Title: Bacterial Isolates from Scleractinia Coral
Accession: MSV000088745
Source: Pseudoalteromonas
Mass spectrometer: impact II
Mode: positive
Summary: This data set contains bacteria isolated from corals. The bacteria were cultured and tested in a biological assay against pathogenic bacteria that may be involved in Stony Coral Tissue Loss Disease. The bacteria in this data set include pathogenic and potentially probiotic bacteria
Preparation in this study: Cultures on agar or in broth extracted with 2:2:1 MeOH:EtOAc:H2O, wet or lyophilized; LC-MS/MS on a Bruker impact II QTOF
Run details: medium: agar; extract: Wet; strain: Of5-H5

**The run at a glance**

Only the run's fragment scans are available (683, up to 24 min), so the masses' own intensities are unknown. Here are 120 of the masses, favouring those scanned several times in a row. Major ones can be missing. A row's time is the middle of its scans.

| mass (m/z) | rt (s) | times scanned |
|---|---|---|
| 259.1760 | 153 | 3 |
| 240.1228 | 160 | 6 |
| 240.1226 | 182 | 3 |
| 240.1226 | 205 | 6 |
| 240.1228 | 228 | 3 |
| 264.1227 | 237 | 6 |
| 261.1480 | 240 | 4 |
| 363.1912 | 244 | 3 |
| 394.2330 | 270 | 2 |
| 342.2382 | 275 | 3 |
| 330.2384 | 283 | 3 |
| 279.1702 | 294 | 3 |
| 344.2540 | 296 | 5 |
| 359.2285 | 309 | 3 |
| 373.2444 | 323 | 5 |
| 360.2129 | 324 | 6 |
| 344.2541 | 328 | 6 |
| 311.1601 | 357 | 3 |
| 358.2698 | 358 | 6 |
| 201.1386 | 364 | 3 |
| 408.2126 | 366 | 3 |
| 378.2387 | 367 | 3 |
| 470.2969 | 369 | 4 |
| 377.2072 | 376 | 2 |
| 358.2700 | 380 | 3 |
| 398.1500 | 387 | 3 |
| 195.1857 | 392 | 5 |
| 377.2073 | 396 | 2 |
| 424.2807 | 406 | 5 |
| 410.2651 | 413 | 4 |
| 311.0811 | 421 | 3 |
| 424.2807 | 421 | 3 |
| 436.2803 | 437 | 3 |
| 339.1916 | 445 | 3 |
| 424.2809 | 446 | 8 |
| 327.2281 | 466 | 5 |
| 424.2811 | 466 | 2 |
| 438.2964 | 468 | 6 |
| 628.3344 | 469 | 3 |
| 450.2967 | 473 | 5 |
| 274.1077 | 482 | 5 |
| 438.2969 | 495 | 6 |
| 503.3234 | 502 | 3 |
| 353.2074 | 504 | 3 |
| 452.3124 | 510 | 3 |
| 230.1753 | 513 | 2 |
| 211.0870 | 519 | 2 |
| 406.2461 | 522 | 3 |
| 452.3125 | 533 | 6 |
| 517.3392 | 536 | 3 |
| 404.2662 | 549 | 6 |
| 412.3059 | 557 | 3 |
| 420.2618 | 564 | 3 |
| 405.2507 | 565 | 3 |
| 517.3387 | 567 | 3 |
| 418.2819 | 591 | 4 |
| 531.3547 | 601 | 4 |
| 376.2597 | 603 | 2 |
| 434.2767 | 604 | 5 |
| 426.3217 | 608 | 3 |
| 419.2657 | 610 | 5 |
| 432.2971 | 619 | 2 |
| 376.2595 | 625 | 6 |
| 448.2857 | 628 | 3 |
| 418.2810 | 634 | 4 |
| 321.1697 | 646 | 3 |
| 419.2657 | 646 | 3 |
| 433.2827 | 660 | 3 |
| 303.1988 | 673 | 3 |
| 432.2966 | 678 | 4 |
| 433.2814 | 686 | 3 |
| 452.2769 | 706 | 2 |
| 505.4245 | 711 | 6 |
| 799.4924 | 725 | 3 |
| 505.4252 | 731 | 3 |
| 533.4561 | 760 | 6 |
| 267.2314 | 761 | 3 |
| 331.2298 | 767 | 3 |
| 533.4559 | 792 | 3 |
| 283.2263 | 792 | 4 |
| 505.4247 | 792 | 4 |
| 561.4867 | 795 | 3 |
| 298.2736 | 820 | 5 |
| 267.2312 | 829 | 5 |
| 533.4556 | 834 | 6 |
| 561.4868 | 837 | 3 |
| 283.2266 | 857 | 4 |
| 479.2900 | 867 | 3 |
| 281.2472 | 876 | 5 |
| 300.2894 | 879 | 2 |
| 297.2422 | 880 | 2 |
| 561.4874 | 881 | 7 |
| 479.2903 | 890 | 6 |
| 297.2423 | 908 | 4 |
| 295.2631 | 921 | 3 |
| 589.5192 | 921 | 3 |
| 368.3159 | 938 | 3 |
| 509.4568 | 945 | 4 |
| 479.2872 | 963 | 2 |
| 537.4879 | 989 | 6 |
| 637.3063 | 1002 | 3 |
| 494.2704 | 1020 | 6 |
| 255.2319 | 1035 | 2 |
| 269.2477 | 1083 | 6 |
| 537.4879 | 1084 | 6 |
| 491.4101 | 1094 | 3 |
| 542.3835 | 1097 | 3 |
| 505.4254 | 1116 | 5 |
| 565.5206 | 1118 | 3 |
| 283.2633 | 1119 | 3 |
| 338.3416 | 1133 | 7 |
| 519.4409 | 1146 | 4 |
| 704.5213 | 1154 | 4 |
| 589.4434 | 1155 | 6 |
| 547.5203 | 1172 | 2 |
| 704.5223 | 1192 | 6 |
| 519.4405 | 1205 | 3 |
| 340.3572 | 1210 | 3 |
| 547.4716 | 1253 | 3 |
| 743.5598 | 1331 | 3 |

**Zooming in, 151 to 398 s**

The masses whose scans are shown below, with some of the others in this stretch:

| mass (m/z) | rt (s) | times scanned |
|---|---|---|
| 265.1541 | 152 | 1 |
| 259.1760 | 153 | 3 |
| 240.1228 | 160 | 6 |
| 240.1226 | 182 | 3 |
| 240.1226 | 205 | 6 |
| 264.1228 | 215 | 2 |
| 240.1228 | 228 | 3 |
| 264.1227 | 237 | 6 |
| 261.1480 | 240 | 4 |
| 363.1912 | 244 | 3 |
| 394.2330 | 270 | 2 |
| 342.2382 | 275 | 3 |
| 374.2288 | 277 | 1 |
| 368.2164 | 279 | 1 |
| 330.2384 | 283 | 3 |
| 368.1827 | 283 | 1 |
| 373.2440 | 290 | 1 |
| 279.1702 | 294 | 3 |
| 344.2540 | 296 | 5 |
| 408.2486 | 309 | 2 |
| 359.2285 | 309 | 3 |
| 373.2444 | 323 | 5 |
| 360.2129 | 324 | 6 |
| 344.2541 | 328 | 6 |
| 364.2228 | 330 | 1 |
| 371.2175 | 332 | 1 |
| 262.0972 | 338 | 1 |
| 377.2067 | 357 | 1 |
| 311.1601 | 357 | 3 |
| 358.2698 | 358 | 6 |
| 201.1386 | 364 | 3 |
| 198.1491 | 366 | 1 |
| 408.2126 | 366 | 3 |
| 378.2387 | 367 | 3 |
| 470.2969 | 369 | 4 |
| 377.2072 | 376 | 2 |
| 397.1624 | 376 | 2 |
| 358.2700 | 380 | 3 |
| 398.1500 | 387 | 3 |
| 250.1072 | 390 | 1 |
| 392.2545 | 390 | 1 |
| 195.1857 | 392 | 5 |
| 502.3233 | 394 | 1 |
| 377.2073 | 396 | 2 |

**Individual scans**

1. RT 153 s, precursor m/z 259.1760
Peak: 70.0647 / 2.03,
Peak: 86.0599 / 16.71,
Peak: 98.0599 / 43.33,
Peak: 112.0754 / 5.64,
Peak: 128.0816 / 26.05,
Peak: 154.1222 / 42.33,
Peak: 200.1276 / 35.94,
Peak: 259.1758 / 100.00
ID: Fragments: 154.1222 C9H16NO+, 98.0599 C5H8NO+. Likely formula C11H22N4O3 ([M+H]+, ion C11H23N4O3+). Class: Carboxylic acids and derivatives.
Possible structures for C11H22N4O3 [M+H]+ (probability):
CC(C)CC(NC(=O)CCCN=C(N)N)C(=O)O (in silico) 20%
none of these 80%

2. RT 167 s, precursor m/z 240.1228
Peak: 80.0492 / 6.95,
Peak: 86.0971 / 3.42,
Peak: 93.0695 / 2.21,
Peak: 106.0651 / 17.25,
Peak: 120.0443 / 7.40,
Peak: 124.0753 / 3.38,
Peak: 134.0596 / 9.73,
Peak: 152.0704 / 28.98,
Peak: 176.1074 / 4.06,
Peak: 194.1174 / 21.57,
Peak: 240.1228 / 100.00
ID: Likely formula C12H17NO4 ([M+H]+, ion C12H18NO4+).
Possible structures for C12H17NO4 [M+H]+ (probability):
CC1=C(C(=O)O)C(C(C)C)C(C(=O)O)=C(C)N1 16%
CCCC1C(C(=O)O)=C(C)NC(C)=C1C(=O)O 10%
none of these 74%

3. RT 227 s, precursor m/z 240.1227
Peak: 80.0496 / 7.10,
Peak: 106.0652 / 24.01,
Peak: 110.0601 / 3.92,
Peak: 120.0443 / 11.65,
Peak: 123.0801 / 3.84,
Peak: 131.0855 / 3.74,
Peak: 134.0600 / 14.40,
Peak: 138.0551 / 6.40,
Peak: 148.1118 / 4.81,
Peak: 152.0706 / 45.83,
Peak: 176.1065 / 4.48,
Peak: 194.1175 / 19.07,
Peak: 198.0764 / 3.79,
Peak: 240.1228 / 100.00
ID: Likely formula C12H17NO4 ([M+H]+, ion C12H18NO4+).
Possible structures for C12H17NO4 [M+H]+ (probability):
CC1=C(C(=O)O)C(C(C)C)C(C(=O)O)=C(C)N1 16%
CCCC1C(C(=O)O)=C(C)NC(C)=C1C(=O)O 10%
none of these 74%

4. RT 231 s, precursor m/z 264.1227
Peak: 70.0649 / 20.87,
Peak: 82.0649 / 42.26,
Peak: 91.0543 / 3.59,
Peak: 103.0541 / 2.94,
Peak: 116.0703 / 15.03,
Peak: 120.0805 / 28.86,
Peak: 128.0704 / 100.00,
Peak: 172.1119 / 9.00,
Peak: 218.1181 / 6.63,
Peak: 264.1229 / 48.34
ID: Likely formula C14H17NO4 ([M+H]+, ion C14H18NO4+). Class: Carboxylic acids and derivatives.
Possible structures for C14H17NO4 [M+H]+ (probability):
O=C(O)C(CN1CCCC1C(=O)O)c1ccccc1 (in silico) 9%
O=C(O)C1CCCN1C(Cc1ccccc1)C(=O)O 4%
none of these 87%

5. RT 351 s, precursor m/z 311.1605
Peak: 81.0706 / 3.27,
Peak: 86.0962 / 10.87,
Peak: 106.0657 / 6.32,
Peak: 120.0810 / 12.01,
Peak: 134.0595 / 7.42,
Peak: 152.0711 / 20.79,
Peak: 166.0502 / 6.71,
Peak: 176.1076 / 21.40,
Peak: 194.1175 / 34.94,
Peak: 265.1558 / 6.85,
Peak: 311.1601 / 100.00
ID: Likely formula C15H22N2O5 ([M+H]+, ion C15H23N2O5+). Class: Carboxylic acids and derivatives.

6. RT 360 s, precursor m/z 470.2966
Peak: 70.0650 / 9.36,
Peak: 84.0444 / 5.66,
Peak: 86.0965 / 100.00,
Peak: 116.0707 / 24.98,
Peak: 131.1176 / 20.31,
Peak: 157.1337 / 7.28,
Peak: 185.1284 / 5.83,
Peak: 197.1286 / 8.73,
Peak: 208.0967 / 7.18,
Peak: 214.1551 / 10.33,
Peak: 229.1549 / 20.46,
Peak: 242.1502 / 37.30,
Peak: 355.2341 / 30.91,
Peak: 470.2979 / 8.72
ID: Likely formula C22H39N5O6 ([M+H]+, ion C22H40N5O6+).

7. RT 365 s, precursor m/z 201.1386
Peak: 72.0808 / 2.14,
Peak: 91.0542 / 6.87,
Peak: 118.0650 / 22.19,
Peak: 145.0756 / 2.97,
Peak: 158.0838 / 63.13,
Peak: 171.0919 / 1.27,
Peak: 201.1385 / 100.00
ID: Assigned ions: 118.0650 C8H8N+, 91.0542 C7H7+. Likely formula C13H16N2 ([M+H]+, ion C13H17N2+). Class: Azoles.
Possible structures for C13H16N2 [M+H]+ (probability):
2-butyl-5-phenyl-1H-imidazole, CCCCc1ncc(-c2ccccc2)[nH]1 42%
2-(2-methylpropyl)-5-phenyl-1H-imidazole, CC(C)Cc1ncc(-c2ccccc2)[nH]1 4%
2-butan-2-yl-5-phenyl-1H-imidazole, CCC(C)c1ncc(-c2ccccc2)[nH]1 3%
none of these 51%

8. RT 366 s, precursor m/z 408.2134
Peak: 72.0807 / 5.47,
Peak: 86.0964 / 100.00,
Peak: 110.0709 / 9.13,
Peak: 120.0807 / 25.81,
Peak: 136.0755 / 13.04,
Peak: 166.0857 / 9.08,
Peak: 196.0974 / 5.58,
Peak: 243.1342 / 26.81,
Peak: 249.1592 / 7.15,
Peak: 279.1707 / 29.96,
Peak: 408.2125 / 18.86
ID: Likely formula C20H29N3O6 ([M+H]+, ion C20H30N3O6+). Class: Carboxylic acids and derivatives.
Possible structures for C20H29N3O6 [M+H]+ (probability):
CC(C)CC(NC(=O)CCC(N)C(=O)O)C(=O)NC(Cc1ccccc1)C(=O)O (in silico) 20%
CCC(C)C(NC(=O)CCC(N)C(=O)O)C(=O)NC(Cc1ccccc1)C(=O)O 12%
none of these 68%

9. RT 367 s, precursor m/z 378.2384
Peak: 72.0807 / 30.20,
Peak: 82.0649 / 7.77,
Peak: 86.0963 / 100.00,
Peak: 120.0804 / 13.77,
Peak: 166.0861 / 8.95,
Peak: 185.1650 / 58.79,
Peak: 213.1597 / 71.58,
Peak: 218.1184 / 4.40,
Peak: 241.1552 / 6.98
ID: Likely formula C20H31N3O4 ([M+H]+, ion C20H32N3O4+). Class: Polypeptides.
Possible structures for C20H31N3O4 [M+H]+ (probability):
Ile-Val-Phe, CCC(C)C(N)C(=O)NC(C(=O)NC(Cc1ccccc1)C(=O)O)C(C)C 44%
Leu-Val-Phe, CC(C)CC(N)C(=O)NC(C(=O)NC(Cc1ccccc1)C(=O)O)C(C)C 4%
Val-Ile-Phe, CCC(C)C(NC(=O)C(N)C(C)C)C(=O)NC(Cc1ccccc1)C(=O)O 3%
none of these 49%

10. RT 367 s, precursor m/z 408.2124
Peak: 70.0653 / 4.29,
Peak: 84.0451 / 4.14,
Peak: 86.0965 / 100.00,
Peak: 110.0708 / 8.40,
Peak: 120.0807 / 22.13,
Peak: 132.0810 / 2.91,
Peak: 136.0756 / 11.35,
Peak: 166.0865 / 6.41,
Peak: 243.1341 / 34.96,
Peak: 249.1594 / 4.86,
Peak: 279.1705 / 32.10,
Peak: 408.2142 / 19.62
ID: Likely formula C20H29N3O6 ([M+H]+, ion C20H30N3O6+). Class: Carboxylic acids and derivatives.
Possible structures for C20H29N3O6 [M+H]+ (probability):
CC(C)CC(NC(=O)CCC(N)C(=O)O)C(=O)NC(Cc1ccccc1)C(=O)O (in silico) 20%
CCC(C)C(NC(=O)CCC(N)C(=O)O)C(=O)NC(Cc1ccccc1)C(=O)O 12%
none of these 68%

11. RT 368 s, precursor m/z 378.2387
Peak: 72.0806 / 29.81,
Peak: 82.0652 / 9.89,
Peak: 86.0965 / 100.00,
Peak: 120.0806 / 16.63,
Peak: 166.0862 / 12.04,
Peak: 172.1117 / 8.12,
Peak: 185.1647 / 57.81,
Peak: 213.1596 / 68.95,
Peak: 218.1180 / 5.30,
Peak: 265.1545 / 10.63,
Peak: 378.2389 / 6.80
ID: Fragments: 213.1596 C11H21N2O2+, 185.1647 C10H21N2O+, 166.0862 C9H12NO2+, 120.0806 C8H10N+, 86.0965 C5H12N+, 72.0806 C4H10N+. Likely formula C20H31N3O4 ([M+H]+, ion C20H32N3O4+). Class: Polypeptides.
Possible structures for C20H31N3O4 [M+H]+ (probability):
Ile-Val-Phe, CCC(C)C(N)C(=O)NC(C(=O)NC(Cc1ccccc1)C(=O)O)C(C)C 44%
Leu-Val-Phe, CC(C)CC(N)C(=O)NC(C(=O)NC(Cc1ccccc1)C(=O)O)C(C)C 4%
Val-Ile-Phe, CCC(C)C(NC(=O)C(N)C(C)C)C(=O)NC(Cc1ccccc1)C(=O)O 3%
none of these 49%

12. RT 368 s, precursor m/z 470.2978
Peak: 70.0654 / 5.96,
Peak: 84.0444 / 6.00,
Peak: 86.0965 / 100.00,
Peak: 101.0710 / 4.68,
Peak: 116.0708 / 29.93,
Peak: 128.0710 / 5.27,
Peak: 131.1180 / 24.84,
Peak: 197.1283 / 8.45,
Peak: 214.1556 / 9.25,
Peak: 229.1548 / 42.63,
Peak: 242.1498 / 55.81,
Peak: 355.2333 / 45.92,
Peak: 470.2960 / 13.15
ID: Peaks explained: 355.2333 C17H31N4O4+, 242.1498 C11H20N3O3+, 86.0965 C5H12N+. Likely formula C22H39N5O6 ([M+H]+, ion C22H40N5O6+).

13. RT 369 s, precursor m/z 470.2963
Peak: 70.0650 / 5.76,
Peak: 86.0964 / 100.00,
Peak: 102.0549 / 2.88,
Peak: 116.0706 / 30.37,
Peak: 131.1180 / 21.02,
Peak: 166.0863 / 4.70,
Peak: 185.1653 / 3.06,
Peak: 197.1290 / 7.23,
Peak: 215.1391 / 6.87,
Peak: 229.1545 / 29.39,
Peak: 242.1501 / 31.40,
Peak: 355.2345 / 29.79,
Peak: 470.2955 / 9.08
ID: Likely formula C22H39N5O6 ([M+H]+, ion C22H40N5O6+).

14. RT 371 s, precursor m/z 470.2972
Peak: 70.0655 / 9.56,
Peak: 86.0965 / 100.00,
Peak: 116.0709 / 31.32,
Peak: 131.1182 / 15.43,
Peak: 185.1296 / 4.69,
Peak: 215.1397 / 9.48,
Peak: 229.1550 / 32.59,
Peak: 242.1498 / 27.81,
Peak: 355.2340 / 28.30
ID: Likely formula C22H39N5O6 ([M+H]+, ion C22H40N5O6+).

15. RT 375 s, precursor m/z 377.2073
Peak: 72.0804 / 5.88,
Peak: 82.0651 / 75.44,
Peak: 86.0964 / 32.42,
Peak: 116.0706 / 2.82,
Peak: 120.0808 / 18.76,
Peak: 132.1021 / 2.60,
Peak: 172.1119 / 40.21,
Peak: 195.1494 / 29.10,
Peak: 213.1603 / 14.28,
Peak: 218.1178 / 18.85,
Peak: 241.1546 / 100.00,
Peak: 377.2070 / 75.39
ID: Fragment formulas: 241.1546 C12H21N2O3+, 172.1119 C12H14N+, 86.0964 C5H12N+, 82.0651 C5H8N+. Likely formula C20H28N2O5 ([M+H]+, ion C20H29N2O5+). Class: Carboxylic acids and derivatives.

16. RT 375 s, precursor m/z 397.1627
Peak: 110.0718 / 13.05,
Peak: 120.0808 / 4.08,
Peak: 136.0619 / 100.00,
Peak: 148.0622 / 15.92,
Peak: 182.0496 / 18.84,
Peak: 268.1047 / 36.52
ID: Assigned product ions: 268.1047 C10H14N5O4+, 136.0619 C5H6N5+. Likely formula C19H20N6O4 ([M+H]+, ion C19H21N6O4+). Class: Purine nucleosides.
Possible structures for C19H20N6O4 [M+H]+ (probability):
OCC1OC(n2cnc3c(NCc4c[nH]c5ccccc45)ncnc32)C(O)C1O (in silico) 21%
none of these 79%

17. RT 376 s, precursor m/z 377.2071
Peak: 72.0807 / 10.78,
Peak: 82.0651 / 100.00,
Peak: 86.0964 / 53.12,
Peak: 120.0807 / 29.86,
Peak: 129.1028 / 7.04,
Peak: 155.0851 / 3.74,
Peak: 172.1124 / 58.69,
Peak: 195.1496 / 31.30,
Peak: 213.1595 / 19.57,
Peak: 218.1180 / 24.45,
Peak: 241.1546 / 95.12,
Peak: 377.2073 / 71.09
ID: Likely formula C20H28N2O5 ([M+H]+, ion C20H29N2O5+). Class: Carboxylic acids and derivatives.

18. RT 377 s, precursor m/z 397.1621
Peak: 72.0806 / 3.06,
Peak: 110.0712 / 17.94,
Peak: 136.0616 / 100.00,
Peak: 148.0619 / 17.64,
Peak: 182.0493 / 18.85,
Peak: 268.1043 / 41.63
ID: Likely formula C19H20N6O4 ([M+H]+, ion C19H21N6O4+). Class: Purine nucleosides.
Possible structures for C19H20N6O4 [M+H]+ (probability):
OCC1OC(n2cnc3c(NCc4c[nH]c5ccccc45)ncnc32)C(O)C1O (in silico) 21%
none of these 79%

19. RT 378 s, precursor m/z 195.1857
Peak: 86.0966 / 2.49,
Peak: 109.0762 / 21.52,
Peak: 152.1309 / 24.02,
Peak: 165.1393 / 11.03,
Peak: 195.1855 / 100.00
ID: Fragment formulas: 165.1393 C10H17N2+, 109.0762 C6H9N2+. The ion is C12H23N2+. Class: Azoles.

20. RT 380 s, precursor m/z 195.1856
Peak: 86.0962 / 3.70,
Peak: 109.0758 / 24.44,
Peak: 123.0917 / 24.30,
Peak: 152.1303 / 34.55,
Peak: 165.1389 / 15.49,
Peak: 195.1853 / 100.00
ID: The ion is C12H23N2+. Class: Azoles.

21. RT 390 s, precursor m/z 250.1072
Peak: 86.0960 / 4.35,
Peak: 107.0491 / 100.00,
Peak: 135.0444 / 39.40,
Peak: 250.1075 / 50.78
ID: The ion is C13H16NO4+.

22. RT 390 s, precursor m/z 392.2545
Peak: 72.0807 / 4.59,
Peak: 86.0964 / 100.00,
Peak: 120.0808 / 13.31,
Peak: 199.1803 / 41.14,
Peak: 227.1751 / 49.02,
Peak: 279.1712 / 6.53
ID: Fragments: 227.1751 C12H23N2O2+, 86.0964 C5H12N+. [M+H]+ of C21H33N3O4; a weak lead is Leu-Leu-Phe, CC(C)CC(N)C(=O)NC(CC(C)C)C(=O)NC(Cc1ccccc1)C(=O)O or something close to it. Class: Polypeptides.
Possible structures for C21H33N3O4 [M+H]+ (probability):
Leu-Leu-Phe, CC(C)CC(N)C(=O)NC(CC(C)C)C(=O)NC(Cc1ccccc1)C(=O)O 21%
Ile-Leu-Phe, CCC(C)C(N)C(=O)NC(CC(C)C)C(=O)NC(Cc1ccccc1)C(=O)O 5%
Leu-Ile-Phe, CCC(C)C(NC(=O)C(N)CC(C)C)C(=O)NC(Cc1ccccc1)C(=O)O 5%
Ile-Ile-Phe, CCC(C)C(N)C(=O)NC(C(=O)NC(Cc1ccccc1)C(=O)O)C(C)CC 4%
none of these 65%

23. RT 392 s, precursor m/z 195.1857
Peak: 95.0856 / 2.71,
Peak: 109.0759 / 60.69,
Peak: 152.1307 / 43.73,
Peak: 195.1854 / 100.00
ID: Fragment formulas: 109.0759 C6H9N2+, 95.0856 C7H11+. The ion is C12H23N2+. Class: Azoles.

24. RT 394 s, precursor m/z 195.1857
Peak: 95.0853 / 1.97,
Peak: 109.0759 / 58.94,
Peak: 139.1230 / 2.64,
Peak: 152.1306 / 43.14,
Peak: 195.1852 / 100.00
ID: The ion is C12H23N2+. Class: Azoles.

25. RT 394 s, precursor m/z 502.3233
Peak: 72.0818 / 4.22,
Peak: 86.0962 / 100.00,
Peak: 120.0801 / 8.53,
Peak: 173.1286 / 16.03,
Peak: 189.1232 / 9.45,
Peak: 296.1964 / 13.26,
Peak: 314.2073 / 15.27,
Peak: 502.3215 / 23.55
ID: Likely formula C23H43N5O7 ([M+H]+, ion C23H44N5O7+). Class: Polypeptides.

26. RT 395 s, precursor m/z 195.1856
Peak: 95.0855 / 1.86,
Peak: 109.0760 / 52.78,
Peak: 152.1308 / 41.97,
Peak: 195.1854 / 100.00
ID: The ion is C12H23N2+. Class: Azoles.

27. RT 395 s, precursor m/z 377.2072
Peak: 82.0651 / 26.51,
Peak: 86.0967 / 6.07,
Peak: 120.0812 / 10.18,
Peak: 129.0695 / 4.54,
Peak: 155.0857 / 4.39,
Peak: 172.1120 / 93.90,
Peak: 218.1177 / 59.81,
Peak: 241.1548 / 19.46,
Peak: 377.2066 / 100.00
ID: Likely formula C20H28N2O5 ([M+H]+, ion C20H29N2O5+). Class: Carboxylic acids and derivatives.

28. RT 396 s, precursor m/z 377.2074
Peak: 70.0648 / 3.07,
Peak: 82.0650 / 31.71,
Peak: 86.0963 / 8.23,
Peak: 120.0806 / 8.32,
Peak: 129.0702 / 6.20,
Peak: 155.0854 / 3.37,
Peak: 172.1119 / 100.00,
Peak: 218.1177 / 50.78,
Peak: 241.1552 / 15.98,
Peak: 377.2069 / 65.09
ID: Likely formula C20H28N2O5 ([M+H]+, ion C20H29N2O5+). Class: Carboxylic acids and derivatives.

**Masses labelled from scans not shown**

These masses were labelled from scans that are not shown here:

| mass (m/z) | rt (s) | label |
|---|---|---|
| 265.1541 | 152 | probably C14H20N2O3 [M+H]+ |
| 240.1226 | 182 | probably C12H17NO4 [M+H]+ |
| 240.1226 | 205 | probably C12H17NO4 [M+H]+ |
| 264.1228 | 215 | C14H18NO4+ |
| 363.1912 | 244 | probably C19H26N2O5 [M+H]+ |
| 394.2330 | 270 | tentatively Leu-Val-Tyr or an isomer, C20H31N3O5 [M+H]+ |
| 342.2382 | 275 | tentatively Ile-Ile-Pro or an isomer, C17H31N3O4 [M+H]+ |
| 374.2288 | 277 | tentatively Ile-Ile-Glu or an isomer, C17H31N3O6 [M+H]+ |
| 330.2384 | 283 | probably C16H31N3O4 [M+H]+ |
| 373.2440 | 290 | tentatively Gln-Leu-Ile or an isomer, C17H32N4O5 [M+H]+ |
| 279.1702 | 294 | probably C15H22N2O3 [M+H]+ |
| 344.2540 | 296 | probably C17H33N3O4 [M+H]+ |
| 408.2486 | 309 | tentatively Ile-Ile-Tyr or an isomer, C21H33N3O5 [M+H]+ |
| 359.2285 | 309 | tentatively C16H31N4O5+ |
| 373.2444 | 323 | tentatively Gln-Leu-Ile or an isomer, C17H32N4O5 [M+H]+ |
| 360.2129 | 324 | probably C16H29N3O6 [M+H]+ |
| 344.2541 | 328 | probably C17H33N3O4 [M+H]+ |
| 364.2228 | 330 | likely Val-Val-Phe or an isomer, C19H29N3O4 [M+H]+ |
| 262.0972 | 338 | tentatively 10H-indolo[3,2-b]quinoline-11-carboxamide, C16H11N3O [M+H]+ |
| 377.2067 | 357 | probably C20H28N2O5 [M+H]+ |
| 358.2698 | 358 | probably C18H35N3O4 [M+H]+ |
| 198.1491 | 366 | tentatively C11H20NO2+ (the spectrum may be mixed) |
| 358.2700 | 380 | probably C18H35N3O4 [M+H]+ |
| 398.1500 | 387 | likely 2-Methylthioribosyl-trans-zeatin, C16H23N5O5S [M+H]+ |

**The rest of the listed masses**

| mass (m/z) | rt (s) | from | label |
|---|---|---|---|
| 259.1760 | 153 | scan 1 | probably C11H22N4O3 [M+H]+ |
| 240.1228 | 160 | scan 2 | probably C12H17NO4 [M+H]+ |
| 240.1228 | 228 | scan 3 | probably C12H17NO4 [M+H]+ |
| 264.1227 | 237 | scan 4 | probably C14H17NO4 [M+H]+ |
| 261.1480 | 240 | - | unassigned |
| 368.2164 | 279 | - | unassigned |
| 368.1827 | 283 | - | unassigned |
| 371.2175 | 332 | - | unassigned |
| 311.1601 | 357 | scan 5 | probably C15H22N2O5 [M+H]+ |
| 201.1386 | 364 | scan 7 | probably C13H16N2 [M+H]+ |
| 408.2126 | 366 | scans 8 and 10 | probably C20H29N3O6 [M+H]+ |
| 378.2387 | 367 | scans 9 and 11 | probably C20H31N3O4 [M+H]+ |
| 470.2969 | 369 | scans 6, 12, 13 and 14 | probably C22H39N5O6 [M+H]+ |
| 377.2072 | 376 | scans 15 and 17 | probably C20H28N2O5 [M+H]+ |
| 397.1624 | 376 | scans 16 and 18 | probably C19H20N6O4 [M+H]+ |
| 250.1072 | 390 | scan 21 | C13H16NO4+ |
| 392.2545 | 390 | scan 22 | tentatively Leu-Leu-Phe or an isomer, C21H33N3O4 [M+H]+ |
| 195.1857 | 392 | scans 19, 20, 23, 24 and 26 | C12H23N2+ |
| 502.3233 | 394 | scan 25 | probably C23H43N5O7 [M+H]+ |
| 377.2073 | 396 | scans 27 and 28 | probably C20H28N2O5 [M+H]+ |